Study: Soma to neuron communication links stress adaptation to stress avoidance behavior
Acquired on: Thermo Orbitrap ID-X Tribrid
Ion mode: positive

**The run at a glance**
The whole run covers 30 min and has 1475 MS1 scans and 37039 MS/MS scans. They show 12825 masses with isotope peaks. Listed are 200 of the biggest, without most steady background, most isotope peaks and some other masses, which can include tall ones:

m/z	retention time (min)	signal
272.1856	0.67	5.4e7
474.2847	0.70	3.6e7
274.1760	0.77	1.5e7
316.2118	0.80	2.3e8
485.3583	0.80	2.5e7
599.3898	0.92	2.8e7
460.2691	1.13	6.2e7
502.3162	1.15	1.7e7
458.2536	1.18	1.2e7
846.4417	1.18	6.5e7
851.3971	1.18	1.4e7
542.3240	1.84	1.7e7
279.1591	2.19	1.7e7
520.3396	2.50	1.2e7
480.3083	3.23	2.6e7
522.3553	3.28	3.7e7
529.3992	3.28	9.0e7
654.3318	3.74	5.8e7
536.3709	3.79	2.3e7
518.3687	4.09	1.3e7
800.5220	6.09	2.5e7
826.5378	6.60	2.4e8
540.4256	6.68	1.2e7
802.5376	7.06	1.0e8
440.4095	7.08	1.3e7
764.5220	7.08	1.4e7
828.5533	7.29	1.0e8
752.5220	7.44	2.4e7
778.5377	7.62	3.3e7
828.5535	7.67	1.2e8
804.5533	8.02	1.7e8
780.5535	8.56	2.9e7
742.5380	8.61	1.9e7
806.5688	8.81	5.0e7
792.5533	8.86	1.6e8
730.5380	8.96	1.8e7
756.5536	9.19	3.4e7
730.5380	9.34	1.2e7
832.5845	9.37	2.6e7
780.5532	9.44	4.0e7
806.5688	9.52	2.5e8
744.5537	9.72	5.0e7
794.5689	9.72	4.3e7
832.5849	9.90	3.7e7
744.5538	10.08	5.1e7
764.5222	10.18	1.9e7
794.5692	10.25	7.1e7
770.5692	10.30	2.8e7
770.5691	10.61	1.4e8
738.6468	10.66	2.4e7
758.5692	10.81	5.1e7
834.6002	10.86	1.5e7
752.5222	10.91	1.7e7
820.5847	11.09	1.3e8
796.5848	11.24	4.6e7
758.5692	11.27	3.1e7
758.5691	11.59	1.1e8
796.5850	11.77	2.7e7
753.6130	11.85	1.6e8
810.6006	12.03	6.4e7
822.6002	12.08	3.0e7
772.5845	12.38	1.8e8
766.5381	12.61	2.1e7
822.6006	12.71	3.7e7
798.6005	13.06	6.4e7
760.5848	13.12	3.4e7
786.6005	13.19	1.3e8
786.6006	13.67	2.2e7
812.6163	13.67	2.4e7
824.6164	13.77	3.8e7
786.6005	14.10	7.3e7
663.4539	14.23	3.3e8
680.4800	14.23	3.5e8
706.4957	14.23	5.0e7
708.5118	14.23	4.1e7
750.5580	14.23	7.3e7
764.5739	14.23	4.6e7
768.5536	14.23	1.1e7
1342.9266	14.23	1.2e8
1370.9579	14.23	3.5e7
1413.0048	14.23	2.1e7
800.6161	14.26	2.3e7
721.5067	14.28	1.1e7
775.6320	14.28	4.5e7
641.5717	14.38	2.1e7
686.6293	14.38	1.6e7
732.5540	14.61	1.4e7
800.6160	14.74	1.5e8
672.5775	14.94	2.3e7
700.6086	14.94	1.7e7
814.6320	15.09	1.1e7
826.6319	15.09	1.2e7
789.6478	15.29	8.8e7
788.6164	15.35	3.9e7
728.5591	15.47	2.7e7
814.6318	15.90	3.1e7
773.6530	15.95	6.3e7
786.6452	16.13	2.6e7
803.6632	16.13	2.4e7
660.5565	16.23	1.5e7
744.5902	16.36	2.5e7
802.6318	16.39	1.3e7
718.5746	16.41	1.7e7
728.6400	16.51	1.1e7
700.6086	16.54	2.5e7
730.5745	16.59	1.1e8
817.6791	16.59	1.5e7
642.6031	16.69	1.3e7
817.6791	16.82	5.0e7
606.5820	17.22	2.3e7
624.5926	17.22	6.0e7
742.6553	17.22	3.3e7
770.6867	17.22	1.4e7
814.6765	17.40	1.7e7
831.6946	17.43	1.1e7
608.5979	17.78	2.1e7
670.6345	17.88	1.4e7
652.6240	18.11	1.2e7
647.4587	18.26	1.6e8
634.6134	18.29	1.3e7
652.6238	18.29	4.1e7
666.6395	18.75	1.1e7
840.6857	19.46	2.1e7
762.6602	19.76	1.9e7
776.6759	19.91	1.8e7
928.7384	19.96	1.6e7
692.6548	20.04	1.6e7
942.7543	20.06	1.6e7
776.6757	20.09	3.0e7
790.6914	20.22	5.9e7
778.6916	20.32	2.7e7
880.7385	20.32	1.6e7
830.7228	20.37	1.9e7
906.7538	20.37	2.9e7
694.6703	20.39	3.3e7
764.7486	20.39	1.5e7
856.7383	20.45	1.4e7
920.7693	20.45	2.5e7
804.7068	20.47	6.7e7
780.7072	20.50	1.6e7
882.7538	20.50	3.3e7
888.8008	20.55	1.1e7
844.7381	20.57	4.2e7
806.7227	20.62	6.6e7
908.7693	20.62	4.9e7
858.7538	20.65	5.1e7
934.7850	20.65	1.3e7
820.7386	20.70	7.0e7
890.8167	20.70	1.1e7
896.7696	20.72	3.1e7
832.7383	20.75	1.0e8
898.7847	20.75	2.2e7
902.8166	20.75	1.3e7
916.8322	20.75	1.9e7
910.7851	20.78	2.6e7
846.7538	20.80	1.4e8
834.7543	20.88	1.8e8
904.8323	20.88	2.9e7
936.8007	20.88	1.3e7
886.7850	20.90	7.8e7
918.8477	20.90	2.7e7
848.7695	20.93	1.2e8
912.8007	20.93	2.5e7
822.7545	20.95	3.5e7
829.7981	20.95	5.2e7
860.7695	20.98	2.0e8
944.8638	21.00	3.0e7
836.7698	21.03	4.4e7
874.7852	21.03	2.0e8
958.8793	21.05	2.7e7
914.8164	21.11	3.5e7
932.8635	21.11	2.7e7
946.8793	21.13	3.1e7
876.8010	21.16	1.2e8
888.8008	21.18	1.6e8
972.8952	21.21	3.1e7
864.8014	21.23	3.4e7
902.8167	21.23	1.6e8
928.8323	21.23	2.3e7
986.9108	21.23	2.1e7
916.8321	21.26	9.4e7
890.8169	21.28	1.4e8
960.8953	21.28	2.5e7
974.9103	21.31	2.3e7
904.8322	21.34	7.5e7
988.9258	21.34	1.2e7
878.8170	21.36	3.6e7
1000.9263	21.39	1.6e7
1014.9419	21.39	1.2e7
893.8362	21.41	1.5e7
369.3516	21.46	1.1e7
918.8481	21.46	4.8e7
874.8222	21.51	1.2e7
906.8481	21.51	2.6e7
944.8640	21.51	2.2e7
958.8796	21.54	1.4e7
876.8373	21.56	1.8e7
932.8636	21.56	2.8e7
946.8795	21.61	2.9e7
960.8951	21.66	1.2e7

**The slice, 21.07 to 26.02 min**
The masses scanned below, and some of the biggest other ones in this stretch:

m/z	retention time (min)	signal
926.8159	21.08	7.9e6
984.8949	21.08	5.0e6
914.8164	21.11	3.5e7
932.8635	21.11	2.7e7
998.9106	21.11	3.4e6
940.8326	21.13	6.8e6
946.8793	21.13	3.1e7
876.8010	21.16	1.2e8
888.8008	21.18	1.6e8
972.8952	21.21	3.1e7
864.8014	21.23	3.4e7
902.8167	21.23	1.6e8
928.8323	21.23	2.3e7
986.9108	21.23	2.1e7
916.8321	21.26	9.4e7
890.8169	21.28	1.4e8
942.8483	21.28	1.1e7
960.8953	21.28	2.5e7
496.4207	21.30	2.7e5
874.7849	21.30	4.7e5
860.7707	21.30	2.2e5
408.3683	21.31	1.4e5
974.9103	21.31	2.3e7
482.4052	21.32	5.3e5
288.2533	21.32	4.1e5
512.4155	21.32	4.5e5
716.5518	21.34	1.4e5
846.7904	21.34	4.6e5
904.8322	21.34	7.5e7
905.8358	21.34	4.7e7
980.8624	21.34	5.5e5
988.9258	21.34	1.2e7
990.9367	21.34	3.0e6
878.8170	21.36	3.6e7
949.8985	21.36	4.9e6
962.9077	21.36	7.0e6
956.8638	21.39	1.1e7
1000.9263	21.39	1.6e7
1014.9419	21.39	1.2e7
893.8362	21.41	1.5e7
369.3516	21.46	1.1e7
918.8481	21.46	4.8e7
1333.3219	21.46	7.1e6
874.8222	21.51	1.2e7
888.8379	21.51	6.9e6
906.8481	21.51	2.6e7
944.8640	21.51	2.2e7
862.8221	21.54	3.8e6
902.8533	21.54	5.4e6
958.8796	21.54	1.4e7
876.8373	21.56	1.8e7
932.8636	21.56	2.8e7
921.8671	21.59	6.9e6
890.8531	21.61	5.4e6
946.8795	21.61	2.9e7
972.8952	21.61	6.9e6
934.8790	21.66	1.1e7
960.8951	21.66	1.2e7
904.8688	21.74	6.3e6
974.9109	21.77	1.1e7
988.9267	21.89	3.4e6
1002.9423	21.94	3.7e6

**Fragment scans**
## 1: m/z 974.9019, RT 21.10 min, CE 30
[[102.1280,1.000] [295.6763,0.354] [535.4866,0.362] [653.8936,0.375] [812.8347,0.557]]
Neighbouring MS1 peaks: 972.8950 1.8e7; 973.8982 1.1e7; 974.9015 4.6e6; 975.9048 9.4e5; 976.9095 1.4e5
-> Tentative composition C62H118NO6+. What was isolated is the M+2 isotope of that ion.

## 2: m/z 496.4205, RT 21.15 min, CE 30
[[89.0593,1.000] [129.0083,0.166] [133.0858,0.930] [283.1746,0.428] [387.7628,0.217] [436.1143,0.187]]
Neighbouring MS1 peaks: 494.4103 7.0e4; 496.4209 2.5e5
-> C26H58NO7+; most likely C26H54O7 as [M+NH4]+. No structure assigned.
Peak assignments: m/z 283.1746 C12H27O7+

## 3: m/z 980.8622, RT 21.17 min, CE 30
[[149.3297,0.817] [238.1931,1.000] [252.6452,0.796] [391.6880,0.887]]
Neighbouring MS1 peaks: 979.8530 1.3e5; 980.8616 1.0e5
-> Tentative composition C63H114NO6+. A better scan would help confirm this. Some main peaks are unassigned, so the spectrum may be mixed.

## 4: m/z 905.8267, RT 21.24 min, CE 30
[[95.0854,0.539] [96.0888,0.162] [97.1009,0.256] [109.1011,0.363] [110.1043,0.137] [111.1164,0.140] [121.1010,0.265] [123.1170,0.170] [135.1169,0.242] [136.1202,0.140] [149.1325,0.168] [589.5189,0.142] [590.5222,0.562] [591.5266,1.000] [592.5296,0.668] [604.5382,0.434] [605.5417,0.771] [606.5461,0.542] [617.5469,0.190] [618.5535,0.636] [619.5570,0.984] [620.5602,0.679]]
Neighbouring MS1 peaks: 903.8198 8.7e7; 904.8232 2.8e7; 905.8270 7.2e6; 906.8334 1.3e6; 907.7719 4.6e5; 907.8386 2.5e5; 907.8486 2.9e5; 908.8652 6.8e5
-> Composition C56H109N2O6+; not identified further. This ion alone may not settle the call.
Peak assignments: m/z 95.0854 C7H11+; m/z 97.1009 C7H13+; m/z 109.1011 C8H13+; m/z 111.1164 C8H15+; m/z 121.1010 C9H13+; m/z 123.1170 C9H15+; m/z 135.1169 C10H15+; m/z 149.1325 C11H17+; m/z 589.5189 C38H69O4+; m/z 592.5296 C37H70NO4+; m/z 606.5461 C38H72NO4+; m/z 617.5469 C35H73N2O6+; m/z 620.5602 C39H74NO4+

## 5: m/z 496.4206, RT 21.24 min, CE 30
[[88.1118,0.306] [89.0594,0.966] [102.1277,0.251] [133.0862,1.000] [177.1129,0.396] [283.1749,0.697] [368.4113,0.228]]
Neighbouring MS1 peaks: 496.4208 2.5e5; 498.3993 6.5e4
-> Composition C26H58NO7+; not identified further.
Peak assignments: m/z 283.1749 C12H27O7+

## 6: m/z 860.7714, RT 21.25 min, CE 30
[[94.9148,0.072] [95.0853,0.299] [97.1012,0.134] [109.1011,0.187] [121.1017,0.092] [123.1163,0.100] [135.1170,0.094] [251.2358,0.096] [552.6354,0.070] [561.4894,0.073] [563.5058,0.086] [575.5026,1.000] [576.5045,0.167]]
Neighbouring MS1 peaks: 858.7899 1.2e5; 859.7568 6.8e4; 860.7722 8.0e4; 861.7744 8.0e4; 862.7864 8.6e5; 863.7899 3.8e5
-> Level 3: TG 51:3 | C54H98O6 | [M+NH4]+.
Peak assignments: m/z 95.0853 C7H11+; m/z 97.1012 C7H13+; m/z 109.1011 C8H13+; m/z 121.1017 C9H13+; m/z 123.1163 C9H15+; m/z 135.1170 C10H15+; m/z 251.2358 C17H31O+; m/z 575.5026 C37H67O4+

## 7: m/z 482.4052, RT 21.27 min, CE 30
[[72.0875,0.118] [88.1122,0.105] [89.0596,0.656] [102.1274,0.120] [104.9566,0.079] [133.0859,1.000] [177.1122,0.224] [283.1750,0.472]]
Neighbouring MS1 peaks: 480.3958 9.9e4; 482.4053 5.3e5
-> C25H56NO7+; most likely C25H52O7 as [M+NH4]+. No structure assigned. Likely class: Organooxygen compounds.
Peak assignments: m/z 283.1750 C12H27O7+
Structure candidates for C25H52O7 [M+NH4]+, most likely first: CCCCCCCCCCCCCOCCOCCOCCOCCOCCOCCO, p=28%; CCCCCCCCCCCC(C)OCCOCCOCCOCCOCCOCCO (in silico), p=6%; none of these, p=66%

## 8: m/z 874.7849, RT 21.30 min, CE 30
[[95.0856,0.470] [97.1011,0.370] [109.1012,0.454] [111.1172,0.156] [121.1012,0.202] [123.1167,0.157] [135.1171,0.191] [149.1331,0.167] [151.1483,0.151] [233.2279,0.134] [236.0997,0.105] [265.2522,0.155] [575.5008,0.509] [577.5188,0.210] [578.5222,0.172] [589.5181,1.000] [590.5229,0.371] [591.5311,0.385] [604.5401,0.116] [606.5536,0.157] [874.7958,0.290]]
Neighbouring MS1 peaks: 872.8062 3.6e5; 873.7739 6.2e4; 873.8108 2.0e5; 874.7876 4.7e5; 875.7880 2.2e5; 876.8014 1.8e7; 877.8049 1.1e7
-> Tentative composition C55H104NO6+.
Peak assignments: m/z 95.0856 C7H11+; m/z 97.1011 C7H13+; m/z 109.1012 C8H13+; m/z 111.1172 C8H15+; m/z 121.1012 C9H13+; m/z 123.1167 C9H15+; m/z 135.1171 C10H15+; m/z 149.1331 C11H17+; m/z 151.1483 C11H19+; m/z 265.2522 C18H33O+; m/z 575.5008 C37H67O4+; m/z 577.5188 C37H69O4+; m/z 589.5181 C38H69O4+; m/z 604.5401 C39H72O4+•

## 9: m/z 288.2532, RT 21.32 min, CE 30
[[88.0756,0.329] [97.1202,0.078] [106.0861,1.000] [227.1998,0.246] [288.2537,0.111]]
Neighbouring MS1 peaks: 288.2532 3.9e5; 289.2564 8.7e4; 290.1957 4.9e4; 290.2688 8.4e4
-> Lauryl diethanolamide, CCCCCCCCCCCC(=O)N(CCO)CCO or a close isomer (C16H33NO3, [M+H]+). Likely class: Fatty Acyls.
Peak assignments: m/z 88.0756 C4H10NO+; m/z 106.0861 C4H12NO2+; m/z 227.1998 C14H27O2+ (C2H7NO lost); m/z 288.2537 C16H34NO3+ precursor
Structure candidates for C16H33NO3 [M+H]+, most likely first: Lauryl diethanolamide, CCCCCCCCCCCC(=O)N(CCO)CCO, p=16%; none of these, p=84%

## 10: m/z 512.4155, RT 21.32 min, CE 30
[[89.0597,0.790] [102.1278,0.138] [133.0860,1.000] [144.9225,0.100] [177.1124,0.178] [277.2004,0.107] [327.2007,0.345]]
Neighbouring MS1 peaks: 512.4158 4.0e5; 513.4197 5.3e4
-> C26H58NO8+; most likely C26H54O8 as [M+NH4]+. No structure assigned.
Peak assignments: m/z 89.0597 C4H9O2+; m/z 133.0860 C6H13O3+; m/z 177.1124 C8H17O4+; m/z 277.2004 C14H29O5+; m/z 327.2007 C14H31O8+

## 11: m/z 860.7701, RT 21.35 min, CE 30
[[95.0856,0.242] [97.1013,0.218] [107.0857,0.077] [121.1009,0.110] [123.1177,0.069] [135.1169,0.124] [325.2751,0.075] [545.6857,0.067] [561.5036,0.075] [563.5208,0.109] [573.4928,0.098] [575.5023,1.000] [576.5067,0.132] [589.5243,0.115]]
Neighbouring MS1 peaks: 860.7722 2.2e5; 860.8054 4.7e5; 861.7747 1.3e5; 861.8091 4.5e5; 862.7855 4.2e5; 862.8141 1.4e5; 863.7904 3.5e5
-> C54H102NO6+; most likely C54H98O6 as [M+NH4]+. No structure assigned. Likely class: Glycerolipids.
Peak assignments: m/z 95.0856 C7H11+; m/z 97.1013 C7H13+; m/z 107.0857 C8H11+; m/z 121.1009 C9H13+; m/z 135.1169 C10H15+; m/z 575.5023 C37H67O4+

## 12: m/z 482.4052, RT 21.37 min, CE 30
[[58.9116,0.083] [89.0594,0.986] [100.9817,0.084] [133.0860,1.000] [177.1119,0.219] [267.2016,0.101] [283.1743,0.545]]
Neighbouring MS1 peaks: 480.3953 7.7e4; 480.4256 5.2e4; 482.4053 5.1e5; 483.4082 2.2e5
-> C25H56NO7+; most likely C25H52O7 as [M+NH4]+. No structure assigned. Likely class: Organooxygen compounds.
Peak assignments: m/z 283.1743 C12H27O7+
Structure candidates for C25H52O7 [M+NH4]+, most likely first: CCCCCCCCCCCCCOCCOCCOCCOCCOCCOCCO, p=28%; CCCCCCCCCCCC(C)OCCOCCOCCOCCOCCOCCO (in silico), p=6%; none of these, p=66%

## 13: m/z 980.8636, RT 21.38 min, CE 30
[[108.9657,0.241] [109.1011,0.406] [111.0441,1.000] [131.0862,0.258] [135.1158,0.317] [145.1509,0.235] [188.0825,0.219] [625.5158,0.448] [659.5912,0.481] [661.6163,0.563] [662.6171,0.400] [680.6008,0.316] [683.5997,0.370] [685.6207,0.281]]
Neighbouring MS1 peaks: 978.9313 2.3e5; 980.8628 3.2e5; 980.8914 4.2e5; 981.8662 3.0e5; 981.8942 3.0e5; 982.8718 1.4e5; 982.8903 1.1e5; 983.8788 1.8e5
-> Composition C63H114NO6+; not identified further. Likely class: Glycerolipids.
Peak assignments: m/z 109.1011 C8H13+; m/z 111.0441 C6H7O2+; m/z 131.0862 C10H11+; m/z 135.1158 C10H15+; m/z 188.0825 C12H12O2+•; m/z 661.6163 C46H79NO+•

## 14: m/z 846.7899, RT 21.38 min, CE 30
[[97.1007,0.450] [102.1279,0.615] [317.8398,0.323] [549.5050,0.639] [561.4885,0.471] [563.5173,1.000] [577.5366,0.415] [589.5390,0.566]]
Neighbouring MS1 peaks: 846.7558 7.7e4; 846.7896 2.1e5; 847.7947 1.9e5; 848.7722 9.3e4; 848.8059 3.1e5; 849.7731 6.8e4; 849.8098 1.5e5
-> Tentative composition C54H104NO5+. A better scan would help confirm this. Some main peaks are unassigned, so the spectrum may be mixed.

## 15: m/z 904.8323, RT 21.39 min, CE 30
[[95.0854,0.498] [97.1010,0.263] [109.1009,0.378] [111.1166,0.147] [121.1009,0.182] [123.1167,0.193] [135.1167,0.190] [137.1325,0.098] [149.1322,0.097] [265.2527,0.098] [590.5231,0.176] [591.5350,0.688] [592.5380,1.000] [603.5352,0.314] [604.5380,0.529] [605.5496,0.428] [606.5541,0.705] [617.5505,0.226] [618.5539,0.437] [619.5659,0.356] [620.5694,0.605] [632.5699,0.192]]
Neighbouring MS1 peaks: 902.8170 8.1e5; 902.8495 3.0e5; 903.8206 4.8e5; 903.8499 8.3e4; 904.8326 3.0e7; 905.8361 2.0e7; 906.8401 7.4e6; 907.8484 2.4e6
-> Lipid: TG 54:2 (C57H106O6, [M+NH4]+). Sum composition; the individual chains are not resolved.
Peak assignments: m/z 95.0854 C7H11+; m/z 97.1010 C7H13+; m/z 109.1009 C8H13+; m/z 111.1166 C8H15+; m/z 121.1009 C9H13+; m/z 123.1167 C9H15+; m/z 135.1167 C10H15+; m/z 137.1325 C10H17+; m/z 149.1322 C11H17+; m/z 265.2527 C18H33O+; m/z 591.5350 C38H71O4+; m/z 603.5352 C39H71O4+; m/z 605.5496 C39H73O4+; m/z 617.5505 C40H73O4+; m/z 619.5659 C40H75O4+

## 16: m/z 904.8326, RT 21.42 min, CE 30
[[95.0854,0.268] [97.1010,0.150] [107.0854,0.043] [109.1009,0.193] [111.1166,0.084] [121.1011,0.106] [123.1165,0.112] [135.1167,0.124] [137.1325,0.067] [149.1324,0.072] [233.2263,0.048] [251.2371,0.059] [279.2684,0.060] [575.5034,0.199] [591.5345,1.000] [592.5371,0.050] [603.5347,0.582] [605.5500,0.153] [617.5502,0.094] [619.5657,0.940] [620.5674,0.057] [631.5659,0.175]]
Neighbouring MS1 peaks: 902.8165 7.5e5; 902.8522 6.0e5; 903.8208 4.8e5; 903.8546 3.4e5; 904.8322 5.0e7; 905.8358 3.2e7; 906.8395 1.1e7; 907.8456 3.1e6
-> triacylglycerol; TG 54:2; C57H106O6; [M+NH4]+. Only the total of carbons and double bonds is known.
Peak assignments: m/z 95.0854 C7H11+; m/z 97.1010 C7H13+; m/z 107.0854 C8H11+; m/z 109.1009 C8H13+; m/z 111.1166 C8H15+; m/z 121.1011 C9H13+; m/z 123.1165 C9H15+; m/z 135.1167 C10H15+; m/z 137.1325 C10H17+; m/z 149.1324 C11H17+; m/z 233.2263 C17H29+; m/z 251.2371 C17H31O+; m/z 279.2684 C19H35O+; m/z 575.5034 C37H67O4+; m/z 591.5345 C38H71O4+; m/z 603.5347 C39H71O4+; m/z 605.5500 C39H73O4+; m/z 617.5502 C40H73O4+; m/z 619.5657 C40H75O4+; m/z 631.5659 C41H75O4+

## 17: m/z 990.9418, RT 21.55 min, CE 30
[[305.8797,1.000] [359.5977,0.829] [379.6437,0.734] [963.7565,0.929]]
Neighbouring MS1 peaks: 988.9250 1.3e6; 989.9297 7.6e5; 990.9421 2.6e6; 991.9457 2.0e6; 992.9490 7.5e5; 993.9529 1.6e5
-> Tentative composition C63H124NO6+. A better scan would help confirm this. Some main peaks are unassigned, so the spectrum may be mixed.

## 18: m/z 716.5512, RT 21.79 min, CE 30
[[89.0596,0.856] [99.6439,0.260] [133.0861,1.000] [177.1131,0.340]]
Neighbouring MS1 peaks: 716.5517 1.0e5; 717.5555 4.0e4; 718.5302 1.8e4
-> [M+NH4]+ of C36H74O12; a weak lead is CCCCCCCCCCCCCCOCCOCCOCCOCCOCCOCCOCCOCCOCCOCCOCCO or something close to it. Likely class: Organooxygen compounds.
Peak assignments: m/z 89.0596 C4H9O2+; m/z 133.0861 C6H13O3+

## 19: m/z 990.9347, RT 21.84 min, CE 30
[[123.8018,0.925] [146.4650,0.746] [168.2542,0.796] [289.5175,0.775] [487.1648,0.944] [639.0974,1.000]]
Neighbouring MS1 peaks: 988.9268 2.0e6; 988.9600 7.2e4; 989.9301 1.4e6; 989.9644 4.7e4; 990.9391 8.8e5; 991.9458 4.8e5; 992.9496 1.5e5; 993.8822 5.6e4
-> Tentative composition C63H122NO6+. What was isolated is the M+2 isotope of that ion.

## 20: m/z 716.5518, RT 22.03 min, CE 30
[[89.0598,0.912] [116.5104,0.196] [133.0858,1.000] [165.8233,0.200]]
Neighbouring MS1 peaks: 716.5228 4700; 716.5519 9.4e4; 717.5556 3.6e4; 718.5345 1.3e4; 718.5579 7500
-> C36H78NO12+; most likely C36H74O12 as [M+NH4]+. No structure assigned.
Peak assignments: m/z 89.0598 C4H9O2+; m/z 133.0858 C6H13O3+

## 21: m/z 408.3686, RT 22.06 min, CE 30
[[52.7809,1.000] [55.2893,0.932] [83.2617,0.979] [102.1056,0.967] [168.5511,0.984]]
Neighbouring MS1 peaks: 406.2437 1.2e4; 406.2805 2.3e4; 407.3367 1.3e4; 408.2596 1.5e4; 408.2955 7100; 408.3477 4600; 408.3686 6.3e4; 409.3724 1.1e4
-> Tentative composition C22H50NO5+. A better scan would help confirm this. Some main peaks are unassigned, so the spectrum may be mixed.

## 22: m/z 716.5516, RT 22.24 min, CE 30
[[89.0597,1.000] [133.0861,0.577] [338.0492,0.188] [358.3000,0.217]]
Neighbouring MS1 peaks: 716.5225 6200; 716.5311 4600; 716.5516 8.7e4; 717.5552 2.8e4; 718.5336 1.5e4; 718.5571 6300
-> C36H78NO12+; most likely C36H74O12 as [M+NH4]+. No structure assigned.
Peak assignments: m/z 89.0597 C4H9O2+; m/z 133.0861 C6H13O3+

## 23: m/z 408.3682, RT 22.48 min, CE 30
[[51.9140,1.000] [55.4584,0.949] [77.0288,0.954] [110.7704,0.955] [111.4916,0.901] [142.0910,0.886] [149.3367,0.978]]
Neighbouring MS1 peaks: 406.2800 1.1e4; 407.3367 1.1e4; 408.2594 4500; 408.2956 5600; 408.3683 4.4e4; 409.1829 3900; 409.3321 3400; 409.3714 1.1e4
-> Tentative composition C22H50NO5+. A better scan would help confirm this. Some main peaks are unassigned, so the spectrum may be mixed.

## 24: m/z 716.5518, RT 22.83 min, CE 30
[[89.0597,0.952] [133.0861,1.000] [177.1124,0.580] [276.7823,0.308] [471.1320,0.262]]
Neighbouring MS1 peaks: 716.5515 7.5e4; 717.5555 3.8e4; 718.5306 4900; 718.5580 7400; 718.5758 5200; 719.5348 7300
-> C36H78NO12+; most likely C36H74O12 as [M+NH4]+. No structure assigned.
Peak assignments: m/z 89.0597 C4H9O2+; m/z 133.0861 C6H13O3+; m/z 177.1124 C8H17O4+

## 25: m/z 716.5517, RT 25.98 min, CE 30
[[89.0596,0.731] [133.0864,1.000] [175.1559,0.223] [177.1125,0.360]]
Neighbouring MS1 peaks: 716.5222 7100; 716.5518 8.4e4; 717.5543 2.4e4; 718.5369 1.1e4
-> Tentative composition C36H78NO12+. Likely class: Organooxygen compounds.
Peak assignments: m/z 89.0596 C4H9O2+; m/z 133.0864 C6H13O3+; m/z 177.1125 C8H17O4+

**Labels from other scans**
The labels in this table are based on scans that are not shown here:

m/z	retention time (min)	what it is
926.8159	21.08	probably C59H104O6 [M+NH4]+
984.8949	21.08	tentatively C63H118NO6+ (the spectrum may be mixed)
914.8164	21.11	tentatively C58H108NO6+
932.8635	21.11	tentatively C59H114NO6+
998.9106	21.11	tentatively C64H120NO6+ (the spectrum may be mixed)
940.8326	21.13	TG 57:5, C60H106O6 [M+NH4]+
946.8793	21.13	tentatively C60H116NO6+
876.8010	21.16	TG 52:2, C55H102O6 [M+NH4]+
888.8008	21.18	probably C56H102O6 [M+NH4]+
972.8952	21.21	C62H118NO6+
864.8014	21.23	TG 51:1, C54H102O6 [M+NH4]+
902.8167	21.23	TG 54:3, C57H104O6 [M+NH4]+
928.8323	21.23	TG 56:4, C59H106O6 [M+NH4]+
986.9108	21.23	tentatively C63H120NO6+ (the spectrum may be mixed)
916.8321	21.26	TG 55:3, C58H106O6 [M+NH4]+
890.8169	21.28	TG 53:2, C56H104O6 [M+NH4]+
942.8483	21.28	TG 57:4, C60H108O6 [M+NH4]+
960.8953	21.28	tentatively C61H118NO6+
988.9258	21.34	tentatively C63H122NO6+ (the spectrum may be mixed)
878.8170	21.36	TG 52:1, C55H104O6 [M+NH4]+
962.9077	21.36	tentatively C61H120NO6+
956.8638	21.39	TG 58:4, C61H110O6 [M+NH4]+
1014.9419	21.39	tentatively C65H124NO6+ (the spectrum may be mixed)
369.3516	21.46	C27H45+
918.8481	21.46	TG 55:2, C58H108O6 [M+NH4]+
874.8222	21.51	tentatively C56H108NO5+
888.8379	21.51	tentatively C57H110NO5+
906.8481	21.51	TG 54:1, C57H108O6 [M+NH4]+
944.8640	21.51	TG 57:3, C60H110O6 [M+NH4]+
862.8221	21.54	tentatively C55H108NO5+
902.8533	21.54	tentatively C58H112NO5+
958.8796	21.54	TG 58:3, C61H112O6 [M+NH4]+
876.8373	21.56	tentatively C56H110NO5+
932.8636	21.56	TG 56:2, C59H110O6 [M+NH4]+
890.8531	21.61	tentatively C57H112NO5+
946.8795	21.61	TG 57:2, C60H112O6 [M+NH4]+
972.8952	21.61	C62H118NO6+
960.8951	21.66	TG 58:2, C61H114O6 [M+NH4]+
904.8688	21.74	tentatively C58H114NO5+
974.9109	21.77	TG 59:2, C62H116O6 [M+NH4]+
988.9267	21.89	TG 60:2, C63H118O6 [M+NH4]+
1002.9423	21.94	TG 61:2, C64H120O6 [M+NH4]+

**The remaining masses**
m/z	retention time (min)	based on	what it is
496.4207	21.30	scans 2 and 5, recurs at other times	probably C26H54O7 [M+NH4]+ (perhaps background, or a peak's tail)
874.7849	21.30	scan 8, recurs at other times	tentatively C55H104NO6+ (perhaps background, or a peak's tail)
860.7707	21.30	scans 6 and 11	TG 51:3, C54H98O6 [M+NH4]+
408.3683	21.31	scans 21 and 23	tentatively C22H50NO5+ (the spectrum may be mixed)
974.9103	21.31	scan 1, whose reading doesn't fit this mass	unassigned
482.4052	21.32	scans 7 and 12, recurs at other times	probably C25H52O7 [M+NH4]+ (perhaps background, or a peak's tail)
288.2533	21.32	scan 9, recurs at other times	Lauryl diethanolamide or an isomer, C16H33NO3 [M+H]+, usually a lab contaminant (perhaps background, or a peak's tail)
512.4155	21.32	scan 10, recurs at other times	probably C26H54O8 [M+NH4]+ (perhaps background, or a peak's tail)
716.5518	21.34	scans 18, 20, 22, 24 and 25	tentatively CCCCCCCCCCCCCCOCCOCCOCCOCCOCCOCCOCCOCCOCCOCCOCCO or an isomer, C36H74O12 [M+NH4]+, usually a lab contaminant
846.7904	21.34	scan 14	tentatively C54H104NO5+ (the spectrum may be mixed)
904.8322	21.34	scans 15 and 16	TG 54:2, C57H106O6 [M+NH4]+
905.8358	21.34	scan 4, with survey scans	probably an isotope peak of 904.8322, and not the ion that its scan alone suggests
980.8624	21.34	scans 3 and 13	tentatively C63H114NO6+ (the spectrum may be mixed)
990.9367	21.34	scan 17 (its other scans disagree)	tentatively C63H124NO6+ (the spectrum may be mixed)
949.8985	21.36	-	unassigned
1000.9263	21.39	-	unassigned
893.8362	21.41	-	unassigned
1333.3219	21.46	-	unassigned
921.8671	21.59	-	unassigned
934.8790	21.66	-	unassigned